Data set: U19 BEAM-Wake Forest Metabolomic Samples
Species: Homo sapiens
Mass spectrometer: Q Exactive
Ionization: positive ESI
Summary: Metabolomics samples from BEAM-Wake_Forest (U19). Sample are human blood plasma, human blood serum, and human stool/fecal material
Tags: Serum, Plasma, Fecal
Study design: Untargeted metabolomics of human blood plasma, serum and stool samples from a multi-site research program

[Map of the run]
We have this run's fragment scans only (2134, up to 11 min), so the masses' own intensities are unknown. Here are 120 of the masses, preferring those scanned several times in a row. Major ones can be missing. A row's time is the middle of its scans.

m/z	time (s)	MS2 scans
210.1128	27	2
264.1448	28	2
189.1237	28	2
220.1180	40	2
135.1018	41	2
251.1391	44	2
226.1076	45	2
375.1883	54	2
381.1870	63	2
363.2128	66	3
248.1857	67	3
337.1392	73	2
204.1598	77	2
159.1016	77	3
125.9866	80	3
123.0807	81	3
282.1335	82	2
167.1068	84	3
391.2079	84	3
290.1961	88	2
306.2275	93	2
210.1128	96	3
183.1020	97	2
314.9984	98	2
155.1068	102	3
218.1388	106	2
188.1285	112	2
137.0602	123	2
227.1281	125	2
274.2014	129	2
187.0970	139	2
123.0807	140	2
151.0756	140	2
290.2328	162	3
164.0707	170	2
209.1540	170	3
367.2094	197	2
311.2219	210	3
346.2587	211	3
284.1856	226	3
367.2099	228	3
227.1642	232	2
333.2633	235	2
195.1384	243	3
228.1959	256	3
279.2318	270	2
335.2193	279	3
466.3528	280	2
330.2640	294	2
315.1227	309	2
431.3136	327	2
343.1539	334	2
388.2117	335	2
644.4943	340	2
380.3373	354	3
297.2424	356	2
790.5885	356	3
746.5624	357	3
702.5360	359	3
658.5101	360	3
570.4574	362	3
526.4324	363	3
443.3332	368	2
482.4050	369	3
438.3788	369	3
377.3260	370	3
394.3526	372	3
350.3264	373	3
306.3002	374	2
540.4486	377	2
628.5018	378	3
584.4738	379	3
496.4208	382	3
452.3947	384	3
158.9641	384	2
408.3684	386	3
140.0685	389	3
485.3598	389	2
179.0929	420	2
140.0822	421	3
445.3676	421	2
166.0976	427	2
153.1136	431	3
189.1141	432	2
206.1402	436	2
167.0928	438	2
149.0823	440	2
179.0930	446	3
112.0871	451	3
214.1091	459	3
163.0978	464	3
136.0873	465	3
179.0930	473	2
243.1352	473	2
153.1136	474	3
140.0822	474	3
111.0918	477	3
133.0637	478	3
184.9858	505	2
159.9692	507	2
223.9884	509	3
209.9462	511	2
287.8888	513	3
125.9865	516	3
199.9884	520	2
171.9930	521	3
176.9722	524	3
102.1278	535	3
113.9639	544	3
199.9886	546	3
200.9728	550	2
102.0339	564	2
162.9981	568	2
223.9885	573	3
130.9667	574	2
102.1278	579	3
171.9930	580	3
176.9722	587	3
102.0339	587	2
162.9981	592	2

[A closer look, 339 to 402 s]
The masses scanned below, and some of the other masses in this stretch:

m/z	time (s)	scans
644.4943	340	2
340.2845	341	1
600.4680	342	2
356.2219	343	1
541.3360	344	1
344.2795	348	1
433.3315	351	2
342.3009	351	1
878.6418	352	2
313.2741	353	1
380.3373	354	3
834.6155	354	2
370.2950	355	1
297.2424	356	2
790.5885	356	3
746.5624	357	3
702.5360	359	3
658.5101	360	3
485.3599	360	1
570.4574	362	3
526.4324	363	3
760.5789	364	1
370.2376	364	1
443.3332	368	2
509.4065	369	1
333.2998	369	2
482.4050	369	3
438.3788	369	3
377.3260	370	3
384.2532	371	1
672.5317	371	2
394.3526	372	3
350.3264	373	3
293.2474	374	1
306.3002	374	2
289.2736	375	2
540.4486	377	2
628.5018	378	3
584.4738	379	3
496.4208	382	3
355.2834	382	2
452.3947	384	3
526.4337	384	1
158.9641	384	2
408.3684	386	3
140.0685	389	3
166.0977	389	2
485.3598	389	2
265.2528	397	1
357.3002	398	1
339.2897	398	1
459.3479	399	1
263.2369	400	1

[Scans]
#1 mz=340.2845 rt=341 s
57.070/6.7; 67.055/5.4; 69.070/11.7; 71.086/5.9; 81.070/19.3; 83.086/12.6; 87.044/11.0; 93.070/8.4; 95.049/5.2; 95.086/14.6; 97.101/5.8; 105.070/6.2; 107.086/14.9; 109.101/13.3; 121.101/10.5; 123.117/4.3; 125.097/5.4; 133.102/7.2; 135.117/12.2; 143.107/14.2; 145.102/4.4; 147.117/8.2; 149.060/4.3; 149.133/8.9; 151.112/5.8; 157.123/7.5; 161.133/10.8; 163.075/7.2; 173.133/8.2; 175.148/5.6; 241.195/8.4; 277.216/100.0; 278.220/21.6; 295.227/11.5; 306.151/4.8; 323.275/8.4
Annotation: Ion formula C20H38NO3+; adduct and structure open. (p = 1.00).
Peak formulas, by exact mass:
m/z 295.227 C18H31O3+
m/z 277.216 C18H29O2+
m/z 241.195 C18H25+
m/z 175.148 C13H19+
m/z 173.133 C13H17+
m/z 163.075 C10H11O2+
m/z 161.133 C12H17+
m/z 157.123 C9H17O2+
m/z 151.112 C10H15O+
m/z 149.133 C11H17+
m/z 149.060 C9H9O2+
m/z 147.117 C11H15+
m/z 145.102 C11H13+
m/z 143.107 C8H15O2+
m/z 135.117 C10H15+
m/z 133.102 C10H13+
m/z 125.097 C8H13O+
m/z 123.117 C9H15+
m/z 121.101 C9H13+
m/z 109.101 C8H13+
m/z 107.086 C8H11+
m/z 105.070 C8H9+
m/z 97.101 C7H13+
m/z 95.086 C7H11+
m/z 95.049 C6H7O+
m/z 93.070 C7H9+
m/z 87.044 C4H7O2+
m/z 83.086 C6H11+
m/z 81.070 C6H9+
m/z 71.086 C5H11+
m/z 69.070 C5H9+
m/z 67.055 C5H7+
m/z 57.070 C4H9+

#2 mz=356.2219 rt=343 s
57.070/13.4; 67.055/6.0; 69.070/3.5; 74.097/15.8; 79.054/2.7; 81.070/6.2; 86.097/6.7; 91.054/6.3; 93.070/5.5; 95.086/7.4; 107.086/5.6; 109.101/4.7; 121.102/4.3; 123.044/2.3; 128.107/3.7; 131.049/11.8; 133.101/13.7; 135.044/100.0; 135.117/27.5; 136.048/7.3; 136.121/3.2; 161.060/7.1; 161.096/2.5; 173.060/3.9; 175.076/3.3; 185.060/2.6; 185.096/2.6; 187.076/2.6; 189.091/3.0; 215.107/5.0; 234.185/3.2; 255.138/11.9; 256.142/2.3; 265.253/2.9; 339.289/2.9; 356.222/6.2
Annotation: Ion formula C22H30NO3+; adduct and structure open. (p = 1.00). Likely class: Benzodioxoles.
Peak formulas, by exact mass:
m/z 356.222 precursor
m/z 255.138 C17H19O2+
m/z 215.107 C14H15O2+
m/z 161.060 C10H9O2+
m/z 135.117 C10H15+
m/z 135.044 C8H7O2+
m/z 133.101 C10H13+
m/z 131.049 C9H7O+
m/z 121.102 C9H13+
m/z 109.101 C8H13+
m/z 107.086 C8H11+
m/z 95.086 C7H11+
m/z 93.070 C7H9+
m/z 91.054 C7H7+
m/z 86.097 C5H12N+
m/z 81.070 C6H9+
m/z 74.097 C4H12N+
m/z 67.055 C5H7+
m/z 57.070 C4H9+

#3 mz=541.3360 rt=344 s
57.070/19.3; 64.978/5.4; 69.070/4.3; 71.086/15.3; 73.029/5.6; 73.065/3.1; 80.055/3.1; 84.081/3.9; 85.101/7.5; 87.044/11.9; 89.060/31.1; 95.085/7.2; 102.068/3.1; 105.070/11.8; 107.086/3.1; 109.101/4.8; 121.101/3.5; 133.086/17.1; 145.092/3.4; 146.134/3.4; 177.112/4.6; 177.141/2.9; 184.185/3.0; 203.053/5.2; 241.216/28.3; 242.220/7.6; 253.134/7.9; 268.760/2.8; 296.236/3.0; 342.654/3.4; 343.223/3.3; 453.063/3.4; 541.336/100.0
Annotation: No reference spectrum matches. No formula scored well. Low-mass fragments fit 133.086 C6H13O3+, 121.101 C9H13+, 109.101 C8H13+, 107.086 C8H11+, 105.070 C8H9+, 95.085 C7H11+, 89.060 C4H9O2+, 87.044 C4H7O2+, 85.101 C6H13+, 84.081 C5H10N+, 73.065 C4H9O+, 73.029 C3H5O2+, 71.086 C5H11+, 69.070 C5H9+, 57.070 C4H9+.

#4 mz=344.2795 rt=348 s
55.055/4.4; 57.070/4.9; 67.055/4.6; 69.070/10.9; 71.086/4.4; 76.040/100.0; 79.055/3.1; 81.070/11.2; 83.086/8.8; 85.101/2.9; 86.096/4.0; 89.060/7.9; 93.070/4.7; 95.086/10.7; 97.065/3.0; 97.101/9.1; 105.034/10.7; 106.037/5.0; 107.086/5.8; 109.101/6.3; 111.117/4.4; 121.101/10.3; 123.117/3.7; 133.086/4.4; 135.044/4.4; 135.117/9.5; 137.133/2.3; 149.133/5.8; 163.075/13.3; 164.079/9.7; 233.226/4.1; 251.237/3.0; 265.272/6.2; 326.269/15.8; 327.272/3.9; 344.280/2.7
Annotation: Ion formula C19H38NO4+; adduct and structure open. (p = 1.00). Likely class: Carboxylic acids and derivatives.
Peak formulas, by exact mass:
m/z 344.280 precursor
m/z 326.269 C19H36NO3+
m/z 233.226 C17H29+
m/z 163.075 C10H11O2+
m/z 149.133 C11H17+
m/z 135.117 C10H15+
m/z 135.044 C8H7O2+
m/z 121.101 C9H13+
m/z 111.117 C8H15+
m/z 109.101 C8H13+
m/z 107.086 C8H11+
m/z 105.034 C7H5O+
m/z 97.101 C7H13+
m/z 95.086 C7H11+
m/z 93.070 C7H9+
m/z 86.096 C5H12N+
m/z 83.086 C6H11+
m/z 81.070 C6H9+
m/z 76.040 C2H6NO2+
m/z 71.086 C5H11+
m/z 69.070 C5H9+
m/z 67.055 C5H7+
m/z 57.070 C4H9+
m/z 55.055 C4H7+

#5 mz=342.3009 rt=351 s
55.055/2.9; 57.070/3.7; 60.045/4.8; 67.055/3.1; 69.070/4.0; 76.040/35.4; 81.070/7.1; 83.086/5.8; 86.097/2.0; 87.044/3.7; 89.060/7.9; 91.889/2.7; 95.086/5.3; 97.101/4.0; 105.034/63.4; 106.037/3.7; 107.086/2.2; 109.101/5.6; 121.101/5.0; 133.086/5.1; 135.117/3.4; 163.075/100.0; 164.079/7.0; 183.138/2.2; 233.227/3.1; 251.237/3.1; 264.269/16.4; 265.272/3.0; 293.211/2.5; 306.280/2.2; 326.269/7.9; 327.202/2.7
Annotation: Ion formula C20H40NO3+; adduct and structure open. (p = 1.00).
Peak formulas, by exact mass:
m/z 326.269 C19H36NO3+
m/z 264.269 C18H34N+
m/z 121.101 C9H13+
m/z 109.101 C8H13+
m/z 105.034 C7H5O+
m/z 97.101 C7H13+
m/z 95.086 C7H11+
m/z 83.086 C6H11+
m/z 81.070 C6H9+
m/z 76.040 C2H6NO2+
m/z 69.070 C5H9+
m/z 60.045 C2H6NO+

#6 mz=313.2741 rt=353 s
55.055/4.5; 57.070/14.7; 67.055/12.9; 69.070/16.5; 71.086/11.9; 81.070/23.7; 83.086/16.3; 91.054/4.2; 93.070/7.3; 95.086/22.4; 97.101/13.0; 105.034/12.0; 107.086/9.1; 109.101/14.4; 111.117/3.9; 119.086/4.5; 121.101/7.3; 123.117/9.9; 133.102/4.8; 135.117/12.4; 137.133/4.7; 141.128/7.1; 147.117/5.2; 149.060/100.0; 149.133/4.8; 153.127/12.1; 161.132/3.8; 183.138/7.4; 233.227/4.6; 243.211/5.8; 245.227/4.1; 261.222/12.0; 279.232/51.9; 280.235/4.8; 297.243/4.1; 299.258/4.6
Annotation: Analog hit: FA 18:1;O2 | [M+H]+ | delta -1.9793 | +CH2 -O. Formula C19H36O3, [M+H]+. The scaffold is a hypothesis.
Peak formulas, by exact mass:
m/z 279.232 C18H31O2+
m/z 261.222 C18H29O+
m/z 243.211 C18H27+
m/z 161.132 C12H17+
m/z 153.127 C10H17O+
m/z 149.133 C11H17+
m/z 147.117 C11H15+
m/z 137.133 C10H17+
m/z 135.117 C10H15+
m/z 133.102 C10H13+
m/z 123.117 C9H15+
m/z 121.101 C9H13+
m/z 119.086 C9H11+
m/z 111.117 C8H15+
m/z 109.101 C8H13+
m/z 107.086 C8H11+
m/z 97.101 C7H13+
m/z 95.086 C7H11+
m/z 93.070 C7H9+
m/z 91.054 C7H7+
m/z 83.086 C6H11+
m/z 81.070 C6H9+
m/z 71.086 C5H11+
m/z 69.070 C5H9+
m/z 67.055 C5H7+
m/z 57.070 C4H9+
m/z 55.055 C4H7+

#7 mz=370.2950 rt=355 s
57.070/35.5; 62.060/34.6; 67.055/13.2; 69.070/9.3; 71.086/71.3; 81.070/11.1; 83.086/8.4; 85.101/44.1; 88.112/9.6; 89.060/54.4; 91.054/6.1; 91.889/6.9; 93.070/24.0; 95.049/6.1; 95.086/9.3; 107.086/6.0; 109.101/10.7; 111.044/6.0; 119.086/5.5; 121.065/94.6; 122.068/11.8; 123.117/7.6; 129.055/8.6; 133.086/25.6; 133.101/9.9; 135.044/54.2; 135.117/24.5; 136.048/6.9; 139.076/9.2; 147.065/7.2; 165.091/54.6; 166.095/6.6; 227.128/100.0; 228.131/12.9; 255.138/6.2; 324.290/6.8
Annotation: Ion formula C21H40NO4+; adduct and structure open. (p = 1.00). Likely class: Phenol ethers.
Peak formulas, by exact mass:
m/z 324.290 C20H38NO2+
m/z 227.128 C12H19O4+
m/z 165.091 C10H13O2+
m/z 147.065 C6H11O4+
m/z 139.076 C8H11O2+
m/z 135.117 C10H15+
m/z 135.044 C8H7O2+
m/z 133.101 C10H13+
m/z 129.055 C6H9O3+
m/z 123.117 C9H15+
m/z 121.065 C8H9O+
m/z 119.086 C9H11+
m/z 111.044 C6H7O2+
m/z 109.101 C8H13+
m/z 107.086 C8H11+
m/z 95.086 C7H11+
m/z 95.049 C6H7O+
m/z 93.070 C7H9+
m/z 91.054 C7H7+
m/z 85.101 C6H13+
m/z 83.086 C6H11+
m/z 81.070 C6H9+
m/z 71.086 C5H11+
m/z 69.070 C5H9+
m/z 67.055 C5H7+
m/z 57.070 C4H9+

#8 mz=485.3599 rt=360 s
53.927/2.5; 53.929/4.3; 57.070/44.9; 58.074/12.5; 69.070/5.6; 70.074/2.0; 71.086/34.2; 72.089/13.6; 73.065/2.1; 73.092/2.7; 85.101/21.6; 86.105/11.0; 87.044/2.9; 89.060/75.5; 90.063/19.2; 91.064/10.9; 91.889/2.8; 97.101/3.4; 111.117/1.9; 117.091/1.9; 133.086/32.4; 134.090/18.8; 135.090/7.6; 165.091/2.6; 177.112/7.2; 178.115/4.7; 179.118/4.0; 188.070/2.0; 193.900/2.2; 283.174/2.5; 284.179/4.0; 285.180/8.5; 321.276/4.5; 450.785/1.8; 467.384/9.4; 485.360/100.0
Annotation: C29H50NaO4+; most likely C29H50O4 as [M+Na]+. No structure assigned. This ion alone may not settle the call. (p = 0.91).
Peak formulas, by exact mass:
m/z 485.360 precursor
m/z 321.276 C19H38NaO2+
m/z 97.101 C7H13+
m/z 85.101 C6H13+
m/z 71.086 C5H11+
m/z 69.070 C5H9+
m/z 57.070 C4H9+

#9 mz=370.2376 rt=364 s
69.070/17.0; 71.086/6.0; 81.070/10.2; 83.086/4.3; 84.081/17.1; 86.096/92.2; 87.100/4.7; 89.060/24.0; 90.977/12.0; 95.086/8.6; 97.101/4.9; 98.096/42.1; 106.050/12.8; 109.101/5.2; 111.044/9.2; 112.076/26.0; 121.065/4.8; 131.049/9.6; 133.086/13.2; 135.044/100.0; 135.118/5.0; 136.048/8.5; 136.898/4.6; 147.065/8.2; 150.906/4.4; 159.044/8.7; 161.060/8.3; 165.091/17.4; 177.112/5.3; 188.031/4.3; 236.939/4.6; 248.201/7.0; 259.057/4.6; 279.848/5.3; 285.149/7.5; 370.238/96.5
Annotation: C23H32NO3+; most likely C23H31NO3 as [M+H]+. No structure assigned. (p = 0.95). Likely class: Benzodioxoles.
Structure candidates for C23H31NO3 [M+H]+, most likely first:
0.47 O=C(C=CCCCCCCC=Cc1ccc2c(c1)OCO2)N1CCCCC1
0.53 not listed
Peak formulas, by exact mass:
m/z 370.238 precursor
m/z 285.149 C18H21O3+
m/z 248.201 C16H26NO+
m/z 165.091 C10H13O2+
m/z 161.060 C10H9O2+
m/z 159.044 C10H7O2+
m/z 135.118 C10H15+
m/z 135.044 C8H7O2+
m/z 131.049 C9H7O+
m/z 121.065 C8H9O+
m/z 112.076 C6H10NO+
m/z 111.044 C6H7O2+
m/z 109.101 C8H13+
m/z 106.050 C3H8NO3+
m/z 98.096 C6H12N+
m/z 97.101 C7H13+
m/z 95.086 C7H11+
m/z 86.096 C5H12N+
m/z 84.081 C5H10N+
m/z 83.086 C6H11+
m/z 81.070 C6H9+
m/z 71.086 C5H11+
m/z 69.070 C5H9+

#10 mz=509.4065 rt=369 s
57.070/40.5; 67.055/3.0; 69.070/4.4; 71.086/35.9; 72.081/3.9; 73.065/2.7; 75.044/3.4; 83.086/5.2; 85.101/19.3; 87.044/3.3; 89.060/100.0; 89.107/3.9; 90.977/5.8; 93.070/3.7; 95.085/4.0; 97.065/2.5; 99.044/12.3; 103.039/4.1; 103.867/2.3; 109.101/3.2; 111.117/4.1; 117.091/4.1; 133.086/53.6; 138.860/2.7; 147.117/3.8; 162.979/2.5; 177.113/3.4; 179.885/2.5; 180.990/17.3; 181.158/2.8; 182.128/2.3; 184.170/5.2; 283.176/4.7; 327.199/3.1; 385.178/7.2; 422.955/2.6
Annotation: C27H57O8+; most likely C27H56O8 as [M+H]+. No structure assigned. (p = 0.95). Likely class: Organooxygen compounds.
Peak formulas, by exact mass:
m/z 283.176 C12H27O7+
m/z 117.091 C6H13O2+
m/z 111.117 C8H15+
m/z 103.039 C4H7O3+
m/z 99.044 C5H7O2+
m/z 85.101 C6H13+
m/z 83.086 C6H11+
m/z 71.086 C5H11+
m/z 69.070 C5H9+
m/z 57.070 C4H9+

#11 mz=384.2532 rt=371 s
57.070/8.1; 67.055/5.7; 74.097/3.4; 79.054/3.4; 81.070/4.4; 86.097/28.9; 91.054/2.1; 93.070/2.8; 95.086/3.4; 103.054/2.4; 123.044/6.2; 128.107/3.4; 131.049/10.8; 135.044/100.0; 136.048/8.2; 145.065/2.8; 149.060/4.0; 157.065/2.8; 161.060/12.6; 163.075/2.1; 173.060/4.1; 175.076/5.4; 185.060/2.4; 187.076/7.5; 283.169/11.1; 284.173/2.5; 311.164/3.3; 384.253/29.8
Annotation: [M+H]+ of guineensine (C24H33NO3); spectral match. CC(C)CNC(=O)C=CC=CCCCCCCC=Cc1ccc2c(c1)OCO2 Chain, branch and double-bond positions are not determined. Class: Benzodioxoles.
Peak formulas, by exact mass:
m/z 384.253 precursor
m/z 311.164 C20H23O3+
m/z 283.169 C19H23O2+
m/z 187.076 C12H11O2+
m/z 185.060 C12H9O2+
m/z 175.076 C11H11O2+
m/z 173.060 C11H9O2+
m/z 163.075 C10H11O2+
m/z 161.060 C10H9O2+
m/z 149.060 C9H9O2+
m/z 135.044 C8H7O2+
m/z 131.049 C9H7O+
m/z 128.107 C7H14NO+
m/z 123.044 C7H7O2+
m/z 95.086 C7H11+
m/z 91.054 C7H7+
m/z 86.097 C5H12N+
m/z 81.070 C6H9+
m/z 74.097 C4H12N+
m/z 67.055 C5H7+
m/z 57.070 C4H9+

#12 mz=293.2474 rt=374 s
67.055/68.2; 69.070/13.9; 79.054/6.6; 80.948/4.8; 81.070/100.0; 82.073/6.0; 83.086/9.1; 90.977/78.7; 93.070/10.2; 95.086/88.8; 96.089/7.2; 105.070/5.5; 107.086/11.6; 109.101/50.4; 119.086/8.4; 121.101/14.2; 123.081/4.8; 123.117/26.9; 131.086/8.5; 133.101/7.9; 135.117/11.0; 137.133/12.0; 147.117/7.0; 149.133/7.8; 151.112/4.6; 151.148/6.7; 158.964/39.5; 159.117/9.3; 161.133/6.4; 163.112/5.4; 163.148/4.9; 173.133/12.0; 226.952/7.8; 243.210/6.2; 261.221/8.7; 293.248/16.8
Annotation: Tentatively the lipid FA 18:3 methyl ester (C19H32O2, [M+H]+). (p = 0.55).
Peak formulas, by exact mass:
m/z 293.248 precursor
m/z 261.221 C18H29O+
m/z 243.210 C18H27+
m/z 163.148 C12H19+
m/z 163.112 C11H15O+
m/z 161.133 C12H17+
m/z 159.117 C12H15+
m/z 151.148 C11H19+
m/z 151.112 C10H15O+
m/z 149.133 C11H17+
m/z 147.117 C11H15+
m/z 137.133 C10H17+
m/z 135.117 C10H15+
m/z 133.101 C10H13+
m/z 131.086 C10H11+
m/z 123.117 C9H15+
m/z 123.081 C8H11O+
m/z 121.101 C9H13+
m/z 119.086 C9H11+
m/z 109.101 C8H13+
m/z 107.086 C8H11+
m/z 105.070 C8H9+
m/z 95.086 C7H11+
m/z 93.070 C7H9+
m/z 83.086 C6H11+
m/z 81.070 C6H9+
m/z 79.054 C6H7+
m/z 69.070 C5H9+
m/z 67.055 C5H7+

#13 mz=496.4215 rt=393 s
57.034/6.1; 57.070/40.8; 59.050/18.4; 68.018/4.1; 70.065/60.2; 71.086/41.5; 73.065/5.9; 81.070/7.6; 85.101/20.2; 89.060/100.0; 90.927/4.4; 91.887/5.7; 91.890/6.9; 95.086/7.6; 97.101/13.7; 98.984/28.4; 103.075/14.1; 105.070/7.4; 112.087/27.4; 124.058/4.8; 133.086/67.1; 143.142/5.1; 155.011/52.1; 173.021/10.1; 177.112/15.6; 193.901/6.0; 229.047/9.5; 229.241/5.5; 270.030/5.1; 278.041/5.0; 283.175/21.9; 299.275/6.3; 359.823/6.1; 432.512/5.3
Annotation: Ion formula C26H58NO7+; adduct and structure open. (p = 0.95). Likely class: Organooxygen compounds.
Peak formulas, by exact mass:
m/z 283.175 C12H27O7+
m/z 143.142 C9H19O+
m/z 105.070 C8H9+
m/z 103.075 C5H11O2+
m/z 97.101 C7H13+
m/z 95.086 C7H11+
m/z 85.101 C6H13+
m/z 81.070 C6H9+
m/z 73.065 C4H9O+
m/z 71.086 C5H11+
m/z 59.050 C3H7O+
m/z 57.070 C4H9+
m/z 57.034 C3H5O+

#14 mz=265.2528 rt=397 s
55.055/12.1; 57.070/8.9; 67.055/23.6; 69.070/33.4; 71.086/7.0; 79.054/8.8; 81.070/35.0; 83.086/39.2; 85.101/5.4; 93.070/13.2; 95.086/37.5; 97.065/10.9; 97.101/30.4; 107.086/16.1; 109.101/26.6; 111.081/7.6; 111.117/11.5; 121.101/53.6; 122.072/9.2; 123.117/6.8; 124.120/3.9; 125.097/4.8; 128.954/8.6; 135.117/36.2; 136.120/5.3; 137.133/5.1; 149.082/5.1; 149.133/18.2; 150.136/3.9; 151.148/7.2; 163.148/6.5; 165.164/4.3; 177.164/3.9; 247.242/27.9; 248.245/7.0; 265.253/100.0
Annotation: Ion formula C18H33O+; adduct and structure open. (p = 1.00). Likely class: Fatty Acyls.
Peak formulas, by exact mass:
m/z 265.253 precursor
m/z 247.242 C18H31+
m/z 177.164 C13H21+
m/z 165.164 C12H21+
m/z 163.148 C12H19+
m/z 151.148 C11H19+
m/z 149.133 C11H17+
m/z 137.133 C10H17+
m/z 135.117 C10H15+
m/z 125.097 C8H13O+
m/z 123.117 C9H15+
m/z 121.101 C9H13+
m/z 111.117 C8H15+
m/z 111.081 C7H11O+
m/z 109.101 C8H13+
m/z 107.086 C8H11+
m/z 97.101 C7H13+
m/z 97.065 C6H9O+
m/z 95.086 C7H11+
m/z 93.070 C7H9+
m/z 85.101 C6H13+
m/z 83.086 C6H11+
m/z 81.070 C6H9+
m/z 79.054 C6H7+
m/z 71.086 C5H11+
m/z 69.070 C5H9+
m/z 67.055 C5H7+
m/z 57.070 C4H9+
m/z 55.055 C4H7+

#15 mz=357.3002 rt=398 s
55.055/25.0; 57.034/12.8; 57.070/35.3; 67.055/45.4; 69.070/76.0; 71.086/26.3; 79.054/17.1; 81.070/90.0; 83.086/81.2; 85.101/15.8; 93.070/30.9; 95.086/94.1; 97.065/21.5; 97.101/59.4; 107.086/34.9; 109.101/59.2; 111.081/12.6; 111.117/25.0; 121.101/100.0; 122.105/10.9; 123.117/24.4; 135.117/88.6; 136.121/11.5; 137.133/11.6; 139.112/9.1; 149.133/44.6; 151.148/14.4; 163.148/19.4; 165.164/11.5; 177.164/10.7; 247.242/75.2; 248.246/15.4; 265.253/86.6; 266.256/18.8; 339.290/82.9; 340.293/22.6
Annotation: Lipid MG 18:1 (C21H40O4, [M+H]+); chains and positions are not fixed. (p = 0.96).
Peak formulas, by exact mass:
m/z 339.290 C21H39O3+
m/z 265.253 C18H33O+
m/z 247.242 C18H31+
m/z 177.164 C13H21+
m/z 165.164 C12H21+
m/z 163.148 C12H19+
m/z 151.148 C11H19+
m/z 149.133 C11H17+
m/z 139.112 C9H15O+
m/z 137.133 C10H17+
m/z 135.117 C10H15+
m/z 123.117 C9H15+
m/z 121.101 C9H13+
m/z 111.117 C8H15+
m/z 111.081 C7H11O+
m/z 109.101 C8H13+
m/z 107.086 C8H11+
m/z 97.101 C7H13+
m/z 97.065 C6H9O+
m/z 95.086 C7H11+
m/z 93.070 C7H9+
m/z 85.101 C6H13+
m/z 83.086 C6H11+
m/z 81.070 C6H9+
m/z 79.054 C6H7+
m/z 71.086 C5H11+
m/z 69.070 C5H9+
m/z 67.055 C5H7+
m/z 57.070 C4H9+
m/z 57.034 C3H5O+
m/z 55.055 C4H7+

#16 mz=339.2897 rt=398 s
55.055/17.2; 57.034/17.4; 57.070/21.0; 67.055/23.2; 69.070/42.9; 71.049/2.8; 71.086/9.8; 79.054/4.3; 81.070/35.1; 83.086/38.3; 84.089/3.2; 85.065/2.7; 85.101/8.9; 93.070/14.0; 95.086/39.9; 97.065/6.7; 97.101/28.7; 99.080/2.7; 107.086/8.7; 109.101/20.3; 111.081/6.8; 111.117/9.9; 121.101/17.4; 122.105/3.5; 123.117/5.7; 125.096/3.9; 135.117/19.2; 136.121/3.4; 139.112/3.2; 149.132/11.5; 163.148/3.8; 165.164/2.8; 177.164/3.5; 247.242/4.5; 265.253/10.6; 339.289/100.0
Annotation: Comes out with scan 15, and together they fit one molecule, C21H40O4, as [M+H]+ there and [M+H-H2O]+ here. That would make the ion C21H39O3+.
Peak formulas, by exact mass:
m/z 339.289 precursor
m/z 265.253 C18H33O+
m/z 247.242 C18H31+
m/z 177.164 C13H21+
m/z 165.164 C12H21+
m/z 163.148 C12H19+
m/z 149.132 C11H17+
m/z 139.112 C9H15O+
m/z 135.117 C10H15+
m/z 125.096 C8H13O+
m/z 123.117 C9H15+
m/z 121.101 C9H13+
m/z 111.117 C8H15+
m/z 111.081 C7H11O+
m/z 109.101 C8H13+
m/z 107.086 C8H11+
m/z 99.080 C6H11O+
m/z 97.101 C7H13+
m/z 97.065 C6H9O+
m/z 95.086 C7H11+
m/z 93.070 C7H9+
m/z 85.101 C6H13+
m/z 85.065 C5H9O+
m/z 83.086 C6H11+
m/z 81.070 C6H9+
m/z 79.054 C6H7+
m/z 71.086 C5H11+
m/z 71.049 C4H7O+
m/z 69.070 C5H9+
m/z 67.055 C5H7+
m/z 57.070 C4H9+
m/z 57.034 C3H5O+
m/z 55.055 C4H7+

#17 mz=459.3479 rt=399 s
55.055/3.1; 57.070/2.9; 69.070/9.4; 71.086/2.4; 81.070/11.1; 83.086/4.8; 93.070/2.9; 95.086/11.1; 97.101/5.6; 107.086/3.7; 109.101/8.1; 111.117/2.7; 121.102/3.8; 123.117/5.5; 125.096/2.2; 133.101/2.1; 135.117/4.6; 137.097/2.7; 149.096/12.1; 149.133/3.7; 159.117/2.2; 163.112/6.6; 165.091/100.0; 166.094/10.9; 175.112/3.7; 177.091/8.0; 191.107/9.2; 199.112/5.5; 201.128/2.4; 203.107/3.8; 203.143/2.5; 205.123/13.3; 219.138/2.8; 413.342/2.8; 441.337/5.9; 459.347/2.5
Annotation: Ion formula C29H47O4+; adduct and structure open. (p = 1.00). Likely class: Prenol lipids.
Peak formulas, by exact mass:
m/z 459.347 precursor
m/z 441.337 C29H45O3+
m/z 205.123 C13H17O2+
m/z 199.112 C14H15O+
m/z 191.107 C12H15O2+
m/z 177.091 C11H13O2+
m/z 165.091 C10H13O2+
m/z 163.112 C11H15O+
m/z 149.096 C10H13O+
m/z 135.117 C10H15+
m/z 123.117 C9H15+
m/z 109.101 C8H13+
m/z 97.101 C7H13+
m/z 95.086 C7H11+
m/z 83.086 C6H11+
m/z 81.070 C6H9+
m/z 69.070 C5H9+

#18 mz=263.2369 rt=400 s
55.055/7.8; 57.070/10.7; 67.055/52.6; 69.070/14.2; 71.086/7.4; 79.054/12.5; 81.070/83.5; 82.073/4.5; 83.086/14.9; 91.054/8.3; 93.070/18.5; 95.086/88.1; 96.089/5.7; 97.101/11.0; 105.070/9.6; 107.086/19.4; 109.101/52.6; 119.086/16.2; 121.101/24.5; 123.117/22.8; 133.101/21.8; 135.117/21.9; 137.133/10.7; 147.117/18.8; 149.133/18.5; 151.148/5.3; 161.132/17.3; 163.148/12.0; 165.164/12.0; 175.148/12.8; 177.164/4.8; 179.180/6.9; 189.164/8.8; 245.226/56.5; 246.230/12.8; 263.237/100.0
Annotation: Ion formula C18H31O+; adduct and structure open. (p = 1.00). Likely class: Fatty Acyls.
Peak formulas, by exact mass:
m/z 263.237 precursor
m/z 245.226 C18H29+
m/z 189.164 C14H21+
m/z 179.180 C13H23+
m/z 177.164 C13H21+
m/z 175.148 C13H19+
m/z 165.164 C12H21+
m/z 163.148 C12H19+
m/z 161.132 C12H17+
m/z 151.148 C11H19+
m/z 149.133 C11H17+
m/z 147.117 C11H15+
m/z 137.133 C10H17+
m/z 135.117 C10H15+
m/z 133.101 C10H13+
m/z 123.117 C9H15+
m/z 121.101 C9H13+
m/z 119.086 C9H11+
m/z 109.101 C8H13+
m/z 107.086 C8H11+
m/z 105.070 C8H9+
m/z 97.101 C7H13+
m/z 95.086 C7H11+
m/z 93.070 C7H9+
m/z 91.054 C7H7+
m/z 83.086 C6H11+
m/z 81.070 C6H9+
m/z 79.054 C6H7+
m/z 71.086 C5H11+
m/z 69.070 C5H9+
m/z 67.055 C5H7+
m/z 57.070 C4H9+
m/z 55.055 C4H7+

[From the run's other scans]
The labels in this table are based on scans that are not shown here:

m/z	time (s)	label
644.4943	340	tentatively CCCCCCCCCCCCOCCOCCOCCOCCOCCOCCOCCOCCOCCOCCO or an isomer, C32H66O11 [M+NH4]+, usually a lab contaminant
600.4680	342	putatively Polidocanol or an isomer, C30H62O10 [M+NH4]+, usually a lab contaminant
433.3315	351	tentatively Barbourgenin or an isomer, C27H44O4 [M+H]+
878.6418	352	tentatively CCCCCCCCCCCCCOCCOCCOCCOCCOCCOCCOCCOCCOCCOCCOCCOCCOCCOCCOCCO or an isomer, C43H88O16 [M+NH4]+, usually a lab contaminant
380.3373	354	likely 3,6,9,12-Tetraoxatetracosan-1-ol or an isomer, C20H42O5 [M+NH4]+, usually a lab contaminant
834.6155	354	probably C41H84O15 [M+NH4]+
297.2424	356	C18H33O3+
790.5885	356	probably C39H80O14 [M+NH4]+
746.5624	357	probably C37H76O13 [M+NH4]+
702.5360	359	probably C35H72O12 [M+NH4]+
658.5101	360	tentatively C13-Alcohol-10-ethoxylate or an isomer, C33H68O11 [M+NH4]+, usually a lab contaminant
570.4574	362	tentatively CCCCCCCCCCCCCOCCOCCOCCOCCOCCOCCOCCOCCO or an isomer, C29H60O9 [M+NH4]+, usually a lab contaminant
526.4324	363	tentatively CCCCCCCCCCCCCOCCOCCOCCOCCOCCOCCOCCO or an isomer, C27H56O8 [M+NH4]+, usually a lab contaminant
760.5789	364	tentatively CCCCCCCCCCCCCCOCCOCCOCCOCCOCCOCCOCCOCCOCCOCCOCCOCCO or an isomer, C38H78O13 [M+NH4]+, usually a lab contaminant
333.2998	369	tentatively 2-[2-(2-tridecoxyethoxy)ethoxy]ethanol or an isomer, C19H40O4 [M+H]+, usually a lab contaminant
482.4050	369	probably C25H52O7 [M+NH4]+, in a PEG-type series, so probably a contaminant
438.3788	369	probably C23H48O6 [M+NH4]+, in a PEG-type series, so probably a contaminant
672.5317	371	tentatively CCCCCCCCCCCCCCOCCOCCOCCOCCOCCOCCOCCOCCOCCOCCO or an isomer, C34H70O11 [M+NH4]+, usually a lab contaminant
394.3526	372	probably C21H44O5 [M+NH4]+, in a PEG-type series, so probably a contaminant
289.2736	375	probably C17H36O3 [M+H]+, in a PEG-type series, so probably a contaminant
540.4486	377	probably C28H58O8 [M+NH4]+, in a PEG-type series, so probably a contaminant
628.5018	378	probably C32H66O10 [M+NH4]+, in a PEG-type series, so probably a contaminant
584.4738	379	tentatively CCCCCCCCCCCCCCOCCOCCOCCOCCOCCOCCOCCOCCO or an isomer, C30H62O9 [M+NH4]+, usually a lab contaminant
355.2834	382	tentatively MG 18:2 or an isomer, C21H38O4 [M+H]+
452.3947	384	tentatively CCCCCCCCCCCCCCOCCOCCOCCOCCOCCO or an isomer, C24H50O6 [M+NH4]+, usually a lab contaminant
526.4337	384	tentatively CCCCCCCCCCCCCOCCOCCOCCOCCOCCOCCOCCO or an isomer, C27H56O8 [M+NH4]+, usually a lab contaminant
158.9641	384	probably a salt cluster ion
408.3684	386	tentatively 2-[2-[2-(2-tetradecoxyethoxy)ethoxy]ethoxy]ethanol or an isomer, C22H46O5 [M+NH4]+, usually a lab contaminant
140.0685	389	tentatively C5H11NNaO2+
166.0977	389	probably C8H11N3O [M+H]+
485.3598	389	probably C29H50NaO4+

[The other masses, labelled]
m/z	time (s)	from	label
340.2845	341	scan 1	C20H38NO3+
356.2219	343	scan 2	C22H30NO3+
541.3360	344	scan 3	unlabelled
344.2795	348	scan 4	C19H38NO4+
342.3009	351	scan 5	C20H40NO3+
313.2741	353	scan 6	probably C19H36O3 [M+H]+
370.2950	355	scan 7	C21H40NO4+
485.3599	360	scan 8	probably C29H50O4 [M+Na]+
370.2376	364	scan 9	probably C23H31NO3 [M+H]+
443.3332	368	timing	probably [M+Na]+ of the molecule that gives 438.3788 (C23H48O6), in a PEG-type series, so probably a contaminant
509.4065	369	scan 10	probably C27H56O8 [M+H]+, in a PEG-type series, so probably a contaminant
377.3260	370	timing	probably [M+H]+ of the molecule that gives 394.3526 (C21H44O5), in a PEG-type series, so probably a contaminant
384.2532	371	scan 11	putatively guineensine or an isomer, C24H33NO3 [M+H]+
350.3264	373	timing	probably [M+NH4]+ of the molecule that gives 333.2998 (tentatively 2-[2-(2-tridecoxyethoxy)ethoxy]ethanol or an isomer), usually a lab contaminant
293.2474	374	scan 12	tentatively FA 18:3 methyl ester, C19H32O2 [M+H]+
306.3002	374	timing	probably [M+NH4]+ of the molecule that gives 289.2736 (C17H36O3), in a PEG-type series, so probably a contaminant
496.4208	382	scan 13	C26H58NO7+, in a PEG-type series, so probably a contaminant
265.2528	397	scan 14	C18H33O+
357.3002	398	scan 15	MG 18:1, C21H40O4 [M+H]+
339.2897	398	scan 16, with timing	probably [M+H-H2O]+ of the molecule that gives 357.3002 (MG 18:1)
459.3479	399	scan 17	C29H47O4+
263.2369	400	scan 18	C18H31O+

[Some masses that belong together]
- At 369 s, 2 masses probably come from one molecule, tentatively 2-[2-(2-tridecoxyethoxy)ethoxy]ethanol or an isomer (C19H40O4), usually a lab contaminant: 333.2998 [M+H]+ and 350.3264 [M+NH4]+.
- At 369 s, 2 masses probably come from one molecule, C23H48O6, in a PEG-type series, so probably a contaminant: 438.3788 [M+NH4]+ and 443.3332 [M+Na]+.
- At 372 s, 2 masses probably come from one molecule, C21H44O5, in a PEG-type series, so probably a contaminant: 394.3526 [M+NH4]+ and 377.3260 [M+H]+.
- At 375 s, 2 masses probably come from one molecule, C17H36O3, in a PEG-type series, so probably a contaminant: 289.2736 [M+H]+ and 306.3002 [M+NH4]+.
- At 398 s, 2 masses probably come from one molecule, MG 18:1 (C21H40O4): 357.3002 [M+H]+ and 339.2897 [M+H-H2O]+.